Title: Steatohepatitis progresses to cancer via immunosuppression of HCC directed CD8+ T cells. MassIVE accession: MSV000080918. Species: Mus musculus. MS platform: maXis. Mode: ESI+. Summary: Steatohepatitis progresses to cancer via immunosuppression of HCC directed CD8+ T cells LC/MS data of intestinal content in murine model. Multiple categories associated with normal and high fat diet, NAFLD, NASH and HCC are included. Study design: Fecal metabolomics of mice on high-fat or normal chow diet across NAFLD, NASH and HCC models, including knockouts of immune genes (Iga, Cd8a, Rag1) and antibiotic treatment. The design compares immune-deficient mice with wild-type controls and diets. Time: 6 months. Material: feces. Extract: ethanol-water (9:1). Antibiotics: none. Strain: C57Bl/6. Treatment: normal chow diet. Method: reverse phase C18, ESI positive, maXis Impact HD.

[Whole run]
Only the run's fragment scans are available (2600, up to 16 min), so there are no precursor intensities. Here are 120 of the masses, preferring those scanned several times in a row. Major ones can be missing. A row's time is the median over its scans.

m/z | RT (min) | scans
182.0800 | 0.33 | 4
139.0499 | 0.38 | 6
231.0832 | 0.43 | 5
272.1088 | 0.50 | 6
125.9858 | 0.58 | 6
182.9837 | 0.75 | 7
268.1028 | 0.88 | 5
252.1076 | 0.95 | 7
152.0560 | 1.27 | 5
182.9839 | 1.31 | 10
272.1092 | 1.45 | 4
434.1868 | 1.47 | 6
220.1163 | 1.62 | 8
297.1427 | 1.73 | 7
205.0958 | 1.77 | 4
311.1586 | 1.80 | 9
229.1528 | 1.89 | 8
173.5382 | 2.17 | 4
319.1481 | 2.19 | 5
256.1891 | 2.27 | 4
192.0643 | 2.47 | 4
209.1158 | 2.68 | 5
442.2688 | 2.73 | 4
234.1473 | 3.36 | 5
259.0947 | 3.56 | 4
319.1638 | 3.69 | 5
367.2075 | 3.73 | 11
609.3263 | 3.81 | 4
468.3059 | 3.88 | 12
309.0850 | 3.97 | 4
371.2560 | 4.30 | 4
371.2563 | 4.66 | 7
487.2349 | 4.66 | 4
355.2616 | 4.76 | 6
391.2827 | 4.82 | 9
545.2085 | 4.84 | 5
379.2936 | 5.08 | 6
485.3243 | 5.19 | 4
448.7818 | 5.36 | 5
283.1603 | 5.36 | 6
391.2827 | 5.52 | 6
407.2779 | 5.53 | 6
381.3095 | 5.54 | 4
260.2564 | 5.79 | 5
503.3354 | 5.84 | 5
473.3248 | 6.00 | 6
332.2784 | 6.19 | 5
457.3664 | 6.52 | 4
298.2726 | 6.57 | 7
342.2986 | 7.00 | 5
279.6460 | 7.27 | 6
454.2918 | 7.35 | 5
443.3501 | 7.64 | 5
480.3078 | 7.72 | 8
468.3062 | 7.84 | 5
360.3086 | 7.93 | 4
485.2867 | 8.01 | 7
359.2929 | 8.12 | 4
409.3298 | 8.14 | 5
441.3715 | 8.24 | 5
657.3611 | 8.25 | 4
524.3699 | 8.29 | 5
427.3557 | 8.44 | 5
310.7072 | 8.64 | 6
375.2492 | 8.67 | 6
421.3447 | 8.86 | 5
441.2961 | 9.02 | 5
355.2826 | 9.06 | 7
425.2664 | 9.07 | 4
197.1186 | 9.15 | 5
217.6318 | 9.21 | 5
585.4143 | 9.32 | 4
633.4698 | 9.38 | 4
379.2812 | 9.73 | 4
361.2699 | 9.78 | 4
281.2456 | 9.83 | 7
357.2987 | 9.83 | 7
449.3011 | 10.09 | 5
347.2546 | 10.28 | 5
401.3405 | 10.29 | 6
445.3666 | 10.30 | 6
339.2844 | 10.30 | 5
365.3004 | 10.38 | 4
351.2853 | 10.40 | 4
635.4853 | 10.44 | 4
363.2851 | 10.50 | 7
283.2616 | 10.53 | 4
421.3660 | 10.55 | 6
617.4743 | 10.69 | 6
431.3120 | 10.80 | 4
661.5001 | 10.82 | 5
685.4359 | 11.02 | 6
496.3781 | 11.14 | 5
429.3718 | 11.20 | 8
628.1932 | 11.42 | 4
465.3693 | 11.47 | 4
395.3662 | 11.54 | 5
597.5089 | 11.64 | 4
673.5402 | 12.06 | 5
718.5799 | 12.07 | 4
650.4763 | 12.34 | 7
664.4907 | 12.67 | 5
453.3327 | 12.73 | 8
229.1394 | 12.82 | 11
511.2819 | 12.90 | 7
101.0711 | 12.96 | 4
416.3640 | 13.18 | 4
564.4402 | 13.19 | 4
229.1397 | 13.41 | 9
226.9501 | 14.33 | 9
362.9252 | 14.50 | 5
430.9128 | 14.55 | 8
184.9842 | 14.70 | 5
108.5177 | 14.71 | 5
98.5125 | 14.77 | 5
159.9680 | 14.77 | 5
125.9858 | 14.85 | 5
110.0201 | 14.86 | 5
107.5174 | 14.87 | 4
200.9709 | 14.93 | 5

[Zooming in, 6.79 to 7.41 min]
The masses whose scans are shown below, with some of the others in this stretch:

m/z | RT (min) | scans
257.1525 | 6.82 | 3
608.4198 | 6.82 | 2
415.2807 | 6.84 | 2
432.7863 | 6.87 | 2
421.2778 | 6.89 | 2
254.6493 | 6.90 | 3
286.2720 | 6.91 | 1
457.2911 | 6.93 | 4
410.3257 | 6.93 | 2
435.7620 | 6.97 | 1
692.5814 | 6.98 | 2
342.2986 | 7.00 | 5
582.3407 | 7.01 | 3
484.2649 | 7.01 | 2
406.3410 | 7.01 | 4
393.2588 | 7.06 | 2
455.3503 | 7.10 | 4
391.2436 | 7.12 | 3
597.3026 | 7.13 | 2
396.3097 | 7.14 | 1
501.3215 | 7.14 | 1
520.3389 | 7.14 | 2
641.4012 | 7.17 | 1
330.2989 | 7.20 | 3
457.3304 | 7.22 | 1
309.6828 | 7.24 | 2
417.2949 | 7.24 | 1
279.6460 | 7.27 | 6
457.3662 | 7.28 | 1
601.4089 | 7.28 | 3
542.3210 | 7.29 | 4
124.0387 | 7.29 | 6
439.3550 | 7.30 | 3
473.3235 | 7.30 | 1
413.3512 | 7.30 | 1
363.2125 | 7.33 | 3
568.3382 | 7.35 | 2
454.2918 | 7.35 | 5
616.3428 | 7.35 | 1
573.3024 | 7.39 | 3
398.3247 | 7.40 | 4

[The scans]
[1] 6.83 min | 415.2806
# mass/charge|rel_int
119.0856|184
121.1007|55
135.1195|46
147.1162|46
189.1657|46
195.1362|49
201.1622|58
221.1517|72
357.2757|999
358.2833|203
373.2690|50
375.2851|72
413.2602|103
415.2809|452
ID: Level 3: C24H40O4 | [M+Na]+ | Deoxycholic acid or isomer | CC(CCC(=O)O)C1CCC2C3CCC4CC(O)CCC4(C)C3CC(O)C12C Alternative with the same formula: Isodeoxycholic acid (CC(CCC(=O)O)C1CCC2C3C(O)CC4CCCCC4(C)C3CC(O)C12C). (Lipids and lipid-like molecules / Steroids and steroid derivatives).
Peak assignments:
  119.0856 = C9H11+
  121.1007 = C9H13+
  147.1162 = C11H15+
  415.2809 = C24H40NaO4+ (precursor)

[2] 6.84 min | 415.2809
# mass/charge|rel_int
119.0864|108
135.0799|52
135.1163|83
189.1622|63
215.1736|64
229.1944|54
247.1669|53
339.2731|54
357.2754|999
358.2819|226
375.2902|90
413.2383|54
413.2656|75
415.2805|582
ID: [M+Na]+ of C24H40O4. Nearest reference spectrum Deoxycholic acid, CC(CCC(=O)O)C1CCC2C3CCC4CC(O)CCC4(C)C3CC(O)C12C; the fit is partial, so an isomer is as likely. Could also be Isodeoxycholic acid (CC(CCC(=O)O)C1CCC2C3C(O)CC4CCCCC4(C)C3CC(O)C12C). Class: Lipids and lipid-like molecules > Steroids and steroid derivatives.
Peak assignments:
  119.0864 = C9H11+
  135.1163 = C10H15+
  375.2902 = C24H39O3+
  415.2805 = C24H40NaO4+ (precursor)

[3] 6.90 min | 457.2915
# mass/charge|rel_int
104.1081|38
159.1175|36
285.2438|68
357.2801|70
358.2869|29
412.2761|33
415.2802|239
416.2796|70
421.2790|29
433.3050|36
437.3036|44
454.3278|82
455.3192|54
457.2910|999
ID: Losses from the precursor: C2H2O to 415.2802.

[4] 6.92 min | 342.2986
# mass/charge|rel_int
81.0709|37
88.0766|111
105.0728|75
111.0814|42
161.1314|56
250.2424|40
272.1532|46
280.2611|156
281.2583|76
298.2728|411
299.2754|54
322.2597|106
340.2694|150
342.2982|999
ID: Tentative composition C20H40NO3+.
Peak assignments:
  81.0709 = C6H9+
  88.0766 = C4H10NO+
  111.0814 = C7H11O+
  161.1314 = C12H17+
  280.2611 = C18H34NO+
  298.2728 = C18H36NO2+
  342.2982 = C20H40NO3+ (precursor)

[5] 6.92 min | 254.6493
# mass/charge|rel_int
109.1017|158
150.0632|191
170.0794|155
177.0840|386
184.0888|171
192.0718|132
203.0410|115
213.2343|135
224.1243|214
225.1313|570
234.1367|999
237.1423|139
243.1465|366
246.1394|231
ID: Not annotated.

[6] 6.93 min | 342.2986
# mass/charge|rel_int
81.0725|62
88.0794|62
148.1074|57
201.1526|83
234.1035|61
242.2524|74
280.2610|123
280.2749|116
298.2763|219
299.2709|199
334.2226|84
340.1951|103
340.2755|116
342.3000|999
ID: Tentative composition C20H40NO3+. A better scan would help confirm this.

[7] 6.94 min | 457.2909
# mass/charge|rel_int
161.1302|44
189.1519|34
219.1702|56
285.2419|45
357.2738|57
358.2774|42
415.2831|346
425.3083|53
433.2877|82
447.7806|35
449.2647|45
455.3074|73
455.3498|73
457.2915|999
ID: Losses from the precursor: C2H2O to 415.2831.

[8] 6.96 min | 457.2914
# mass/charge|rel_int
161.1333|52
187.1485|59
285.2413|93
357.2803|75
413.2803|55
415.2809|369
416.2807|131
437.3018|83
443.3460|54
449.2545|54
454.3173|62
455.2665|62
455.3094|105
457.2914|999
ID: Losses from the precursor: C2H2O to 415.2809.

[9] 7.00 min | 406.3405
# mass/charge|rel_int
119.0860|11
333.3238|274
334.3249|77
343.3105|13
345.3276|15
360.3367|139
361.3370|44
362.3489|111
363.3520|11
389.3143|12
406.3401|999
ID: C24H44N3O2+; most likely C24H43N3O2 as [M+H]+. No structure assigned. Class: Carboxylic acids and derivatives.
Peak assignments:
  119.0860 = C9H11+
  333.3238 = C22H41N2+
  343.3105 = C23H39N2+
  345.3276 = C23H41N2+
  360.3367 = C23H42N3+
  362.3489 = C23H44N3+
  389.3143 = C24H41N2O2+
  406.3401 = C24H44N3O2+ (precursor)

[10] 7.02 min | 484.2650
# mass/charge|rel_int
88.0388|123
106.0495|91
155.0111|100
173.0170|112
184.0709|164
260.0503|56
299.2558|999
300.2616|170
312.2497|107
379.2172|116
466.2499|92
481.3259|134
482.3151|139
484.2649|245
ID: Tentatively the lipid LPS 15:0 (C21H42NO9P, [M+H]+).
Peak assignments:
  88.0388 = C3H6NO2+
  106.0495 = C3H8NO3+
  299.2558 = C18H35O3+
  312.2497 = C18H34NO3+
  484.2649 = C21H43NO9P+ (precursor)

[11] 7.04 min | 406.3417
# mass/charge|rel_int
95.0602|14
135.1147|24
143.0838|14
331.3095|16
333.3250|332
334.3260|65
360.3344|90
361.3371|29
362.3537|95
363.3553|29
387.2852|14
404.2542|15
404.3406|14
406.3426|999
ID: C24H44N3O2+; most likely C24H43N3O2 as [M+H]+. No structure assigned. A better scan would help confirm this.
Peak assignments:
  95.0602 = C5H7N2+
  143.0838 = C11H11+
  331.3095 = C22H39N2+
  333.3250 = C22H41N2+
  360.3344 = C23H42N3+
  362.3537 = C23H44N3+
  406.3426 = C24H44N3O2+ (precursor)

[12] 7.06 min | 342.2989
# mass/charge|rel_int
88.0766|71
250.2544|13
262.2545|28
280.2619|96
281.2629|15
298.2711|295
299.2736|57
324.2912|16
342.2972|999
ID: Ion formula C20H40NO3+; adduct and structure open. A better scan would help confirm this.
Peak assignments:
  88.0766 = C4H10NO+
  280.2619 = C18H34NO+
  298.2711 = C18H36NO2+
  324.2912 = C20H38NO2+
  342.2972 = C20H40NO3+ (precursor)

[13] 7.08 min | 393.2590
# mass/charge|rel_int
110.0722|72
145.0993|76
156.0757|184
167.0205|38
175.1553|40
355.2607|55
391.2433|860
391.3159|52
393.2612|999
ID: Tentative composition C23H37O5+. A better scan would help confirm this.

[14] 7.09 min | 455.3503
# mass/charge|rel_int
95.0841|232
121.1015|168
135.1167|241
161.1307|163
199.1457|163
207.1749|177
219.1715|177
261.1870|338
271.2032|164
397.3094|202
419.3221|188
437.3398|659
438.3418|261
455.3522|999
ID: C30H47O3+; most likely C30H46O3 as [M+H]+. No structure assigned. Class: Prenol lipids.
Peak assignments:
  95.0841 = C7H11+
  121.1015 = C9H13+
  135.1167 = C10H15+
  161.1307 = C12H17+
  199.1457 = C15H19+
  207.1749 = C14H23O+
  219.1715 = C15H23O+
  271.2032 = C19H27O+
  397.3094 = C27H41O2+
  437.3398 = C30H45O2+
  455.3522 = C30H47O3+ (precursor)

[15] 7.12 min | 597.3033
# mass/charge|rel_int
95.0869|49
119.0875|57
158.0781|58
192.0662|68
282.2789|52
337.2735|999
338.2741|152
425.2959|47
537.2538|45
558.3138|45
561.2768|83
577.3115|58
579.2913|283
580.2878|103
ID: Tentatively the lipid LPI 18:2 (C27H49O12P, [M+H]+).
Peak assignments:
  337.2735 = C21H37O3+
  561.2768 = C27H46O10P+
  579.2913 = C27H48O11P+

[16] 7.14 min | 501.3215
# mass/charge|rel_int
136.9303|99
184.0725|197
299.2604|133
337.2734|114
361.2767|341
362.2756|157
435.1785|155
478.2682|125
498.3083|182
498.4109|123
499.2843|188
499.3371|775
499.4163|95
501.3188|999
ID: Not annotated.

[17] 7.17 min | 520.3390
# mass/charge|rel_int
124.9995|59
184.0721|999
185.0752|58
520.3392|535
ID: Probably LPC 18:2, C26H50NO7P, as [M+H]+.
Peak assignments:
  124.9995 = C2H6O4P+
  184.0721 = C5H15NO4P+
  520.3392 = C26H51NO7P+ (precursor)

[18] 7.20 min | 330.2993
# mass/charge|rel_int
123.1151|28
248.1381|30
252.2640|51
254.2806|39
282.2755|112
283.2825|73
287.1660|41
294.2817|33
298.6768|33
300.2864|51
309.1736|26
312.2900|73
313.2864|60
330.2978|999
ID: Tentative composition C19H40NO3+.

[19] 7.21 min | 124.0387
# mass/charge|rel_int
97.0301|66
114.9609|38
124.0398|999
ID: Ion formula C6H6NO2+; adduct and structure open. A better scan would help confirm this.

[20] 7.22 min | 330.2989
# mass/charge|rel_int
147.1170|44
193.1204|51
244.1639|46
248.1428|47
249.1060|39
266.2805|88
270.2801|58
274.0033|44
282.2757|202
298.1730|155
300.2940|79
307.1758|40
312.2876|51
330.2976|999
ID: Ion formula C19H40NO3+; adduct and structure open.

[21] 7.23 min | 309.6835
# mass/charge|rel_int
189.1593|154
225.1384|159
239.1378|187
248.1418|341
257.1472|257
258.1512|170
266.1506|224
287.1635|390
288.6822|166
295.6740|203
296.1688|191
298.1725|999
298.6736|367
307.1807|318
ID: No annotation.

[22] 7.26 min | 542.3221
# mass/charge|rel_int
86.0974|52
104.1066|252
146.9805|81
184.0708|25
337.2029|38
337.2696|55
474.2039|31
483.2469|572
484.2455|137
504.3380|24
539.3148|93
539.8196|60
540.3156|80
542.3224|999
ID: C26H50NNaO7P+; most likely C26H50NO7P as [M+Na]+. No structure assigned. Class: Glycerophospholipids.
Peak assignments:
  86.0974 = C5H12N+
  104.1066 = C5H14NO+
  146.9805 = C2H5NaO4P+
  483.2469 = C23H41NaO7P+
  484.2455 = C22H40NNaO7P+
  542.3224 = C26H50NNaO7P+ (precursor)

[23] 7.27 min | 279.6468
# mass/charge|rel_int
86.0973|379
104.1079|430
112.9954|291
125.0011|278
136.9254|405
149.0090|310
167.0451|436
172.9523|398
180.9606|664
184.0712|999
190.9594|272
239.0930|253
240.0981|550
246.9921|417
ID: Not annotated.

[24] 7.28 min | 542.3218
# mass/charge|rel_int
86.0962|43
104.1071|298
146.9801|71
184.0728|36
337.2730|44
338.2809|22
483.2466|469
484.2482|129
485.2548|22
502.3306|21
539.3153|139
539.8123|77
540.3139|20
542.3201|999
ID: C26H50NNaO7P+; most likely C26H50NO7P as [M+Na]+. No structure assigned. Class: Glycerophospholipids.
Peak assignments:
  86.0962 = C5H12N+
  104.1071 = C5H14NO+
  146.9801 = C2H5NaO4P+
  483.2466 = C23H41NaO7P+
  502.3306 = C26H49NO6P+

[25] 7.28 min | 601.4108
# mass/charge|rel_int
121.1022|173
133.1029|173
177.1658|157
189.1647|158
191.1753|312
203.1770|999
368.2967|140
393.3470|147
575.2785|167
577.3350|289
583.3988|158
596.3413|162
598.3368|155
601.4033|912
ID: Tentative composition C36H57O7+. A better scan would help confirm this.

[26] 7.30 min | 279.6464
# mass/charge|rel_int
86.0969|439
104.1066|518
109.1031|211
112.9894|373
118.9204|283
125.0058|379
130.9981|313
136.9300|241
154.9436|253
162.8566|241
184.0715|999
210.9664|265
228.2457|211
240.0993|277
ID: Not annotated.

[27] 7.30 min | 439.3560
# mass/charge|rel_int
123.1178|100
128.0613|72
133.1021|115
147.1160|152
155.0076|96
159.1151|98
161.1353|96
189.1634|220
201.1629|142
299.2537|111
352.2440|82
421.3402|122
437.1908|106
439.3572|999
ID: Ion formula C30H47O2+; adduct and structure open.

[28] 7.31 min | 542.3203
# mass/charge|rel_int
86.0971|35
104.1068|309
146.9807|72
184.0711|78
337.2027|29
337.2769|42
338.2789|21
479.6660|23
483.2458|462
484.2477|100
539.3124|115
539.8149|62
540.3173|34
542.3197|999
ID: C26H50NNaO7P+; most likely C26H50NO7P as [M+Na]+. No structure assigned. Class: Glycerophospholipids.
Peak assignments:
  86.0971 = C5H12N+
  104.1068 = C5H14NO+
  146.9807 = C2H5NaO4P+
  483.2458 = C23H41NaO7P+
  542.3197 = C26H50NNaO7P+ (precursor)

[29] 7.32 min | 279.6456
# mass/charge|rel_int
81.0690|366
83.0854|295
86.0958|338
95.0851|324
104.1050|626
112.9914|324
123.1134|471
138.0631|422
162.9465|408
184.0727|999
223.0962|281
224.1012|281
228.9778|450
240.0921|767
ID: Unassigned.

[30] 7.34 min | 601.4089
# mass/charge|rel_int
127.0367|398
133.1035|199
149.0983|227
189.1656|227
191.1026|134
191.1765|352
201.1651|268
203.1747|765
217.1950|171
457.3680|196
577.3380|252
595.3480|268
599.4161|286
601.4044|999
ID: Tentative composition C36H57O7+. A better scan would help confirm this. Some main peaks are unassigned, so the spectrum may be mixed.

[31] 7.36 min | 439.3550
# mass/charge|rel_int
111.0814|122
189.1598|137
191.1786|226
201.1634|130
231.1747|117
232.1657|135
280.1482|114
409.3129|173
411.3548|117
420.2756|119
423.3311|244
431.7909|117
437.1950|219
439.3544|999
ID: Tentative composition C30H47O2+.

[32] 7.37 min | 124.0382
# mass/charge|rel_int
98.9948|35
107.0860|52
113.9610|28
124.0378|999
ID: Ion formula C6H6NO2+; adduct and structure open. A better scan would help confirm this.

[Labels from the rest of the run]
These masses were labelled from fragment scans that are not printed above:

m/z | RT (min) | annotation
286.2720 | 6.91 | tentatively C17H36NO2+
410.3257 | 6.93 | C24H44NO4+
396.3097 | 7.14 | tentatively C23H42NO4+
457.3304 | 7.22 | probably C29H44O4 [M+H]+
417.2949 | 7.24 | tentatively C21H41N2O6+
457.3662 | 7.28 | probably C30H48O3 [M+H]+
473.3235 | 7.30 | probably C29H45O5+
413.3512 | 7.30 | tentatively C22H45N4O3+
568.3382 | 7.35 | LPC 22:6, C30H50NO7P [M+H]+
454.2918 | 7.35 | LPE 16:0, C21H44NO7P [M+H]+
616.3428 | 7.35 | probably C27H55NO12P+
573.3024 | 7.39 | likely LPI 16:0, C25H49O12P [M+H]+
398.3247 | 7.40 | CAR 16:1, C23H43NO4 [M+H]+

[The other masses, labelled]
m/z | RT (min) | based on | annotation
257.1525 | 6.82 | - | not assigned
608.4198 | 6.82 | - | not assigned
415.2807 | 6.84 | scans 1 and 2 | tentatively Deoxycholic acid or an isomer, C24H40O4 [M+Na]+
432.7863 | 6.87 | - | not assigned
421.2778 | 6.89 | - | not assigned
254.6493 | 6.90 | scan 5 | not assigned
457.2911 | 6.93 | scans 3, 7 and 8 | not assigned
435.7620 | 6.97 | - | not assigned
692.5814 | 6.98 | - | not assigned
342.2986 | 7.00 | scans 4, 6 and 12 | tentatively C20H40NO3+
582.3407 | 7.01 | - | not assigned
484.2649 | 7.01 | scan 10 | tentatively LPS 15:0, C21H42NO9P [M+H]+
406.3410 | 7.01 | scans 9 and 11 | probably C24H43N3O2 [M+H]+
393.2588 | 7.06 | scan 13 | tentatively C23H37O5+
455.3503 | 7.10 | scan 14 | probably C30H46O3 [M+H]+
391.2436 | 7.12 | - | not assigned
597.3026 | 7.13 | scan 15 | tentatively LPI 18:2, C27H49O12P [M+H]+
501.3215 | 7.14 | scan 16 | not assigned
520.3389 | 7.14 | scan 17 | likely LPC 18:2, C26H50NO7P [M+H]+
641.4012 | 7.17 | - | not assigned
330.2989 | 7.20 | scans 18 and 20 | tentatively C19H40NO3+
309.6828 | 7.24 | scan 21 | not assigned
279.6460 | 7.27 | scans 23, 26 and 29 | not assigned
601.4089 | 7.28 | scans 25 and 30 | tentatively C36H57O7+
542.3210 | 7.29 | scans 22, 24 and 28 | probably C26H50NO7P [M+Na]+
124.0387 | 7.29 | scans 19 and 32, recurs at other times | probably C6H6NO2+ (perhaps background, or a peak's tail)
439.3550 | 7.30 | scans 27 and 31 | probably C30H47O2+
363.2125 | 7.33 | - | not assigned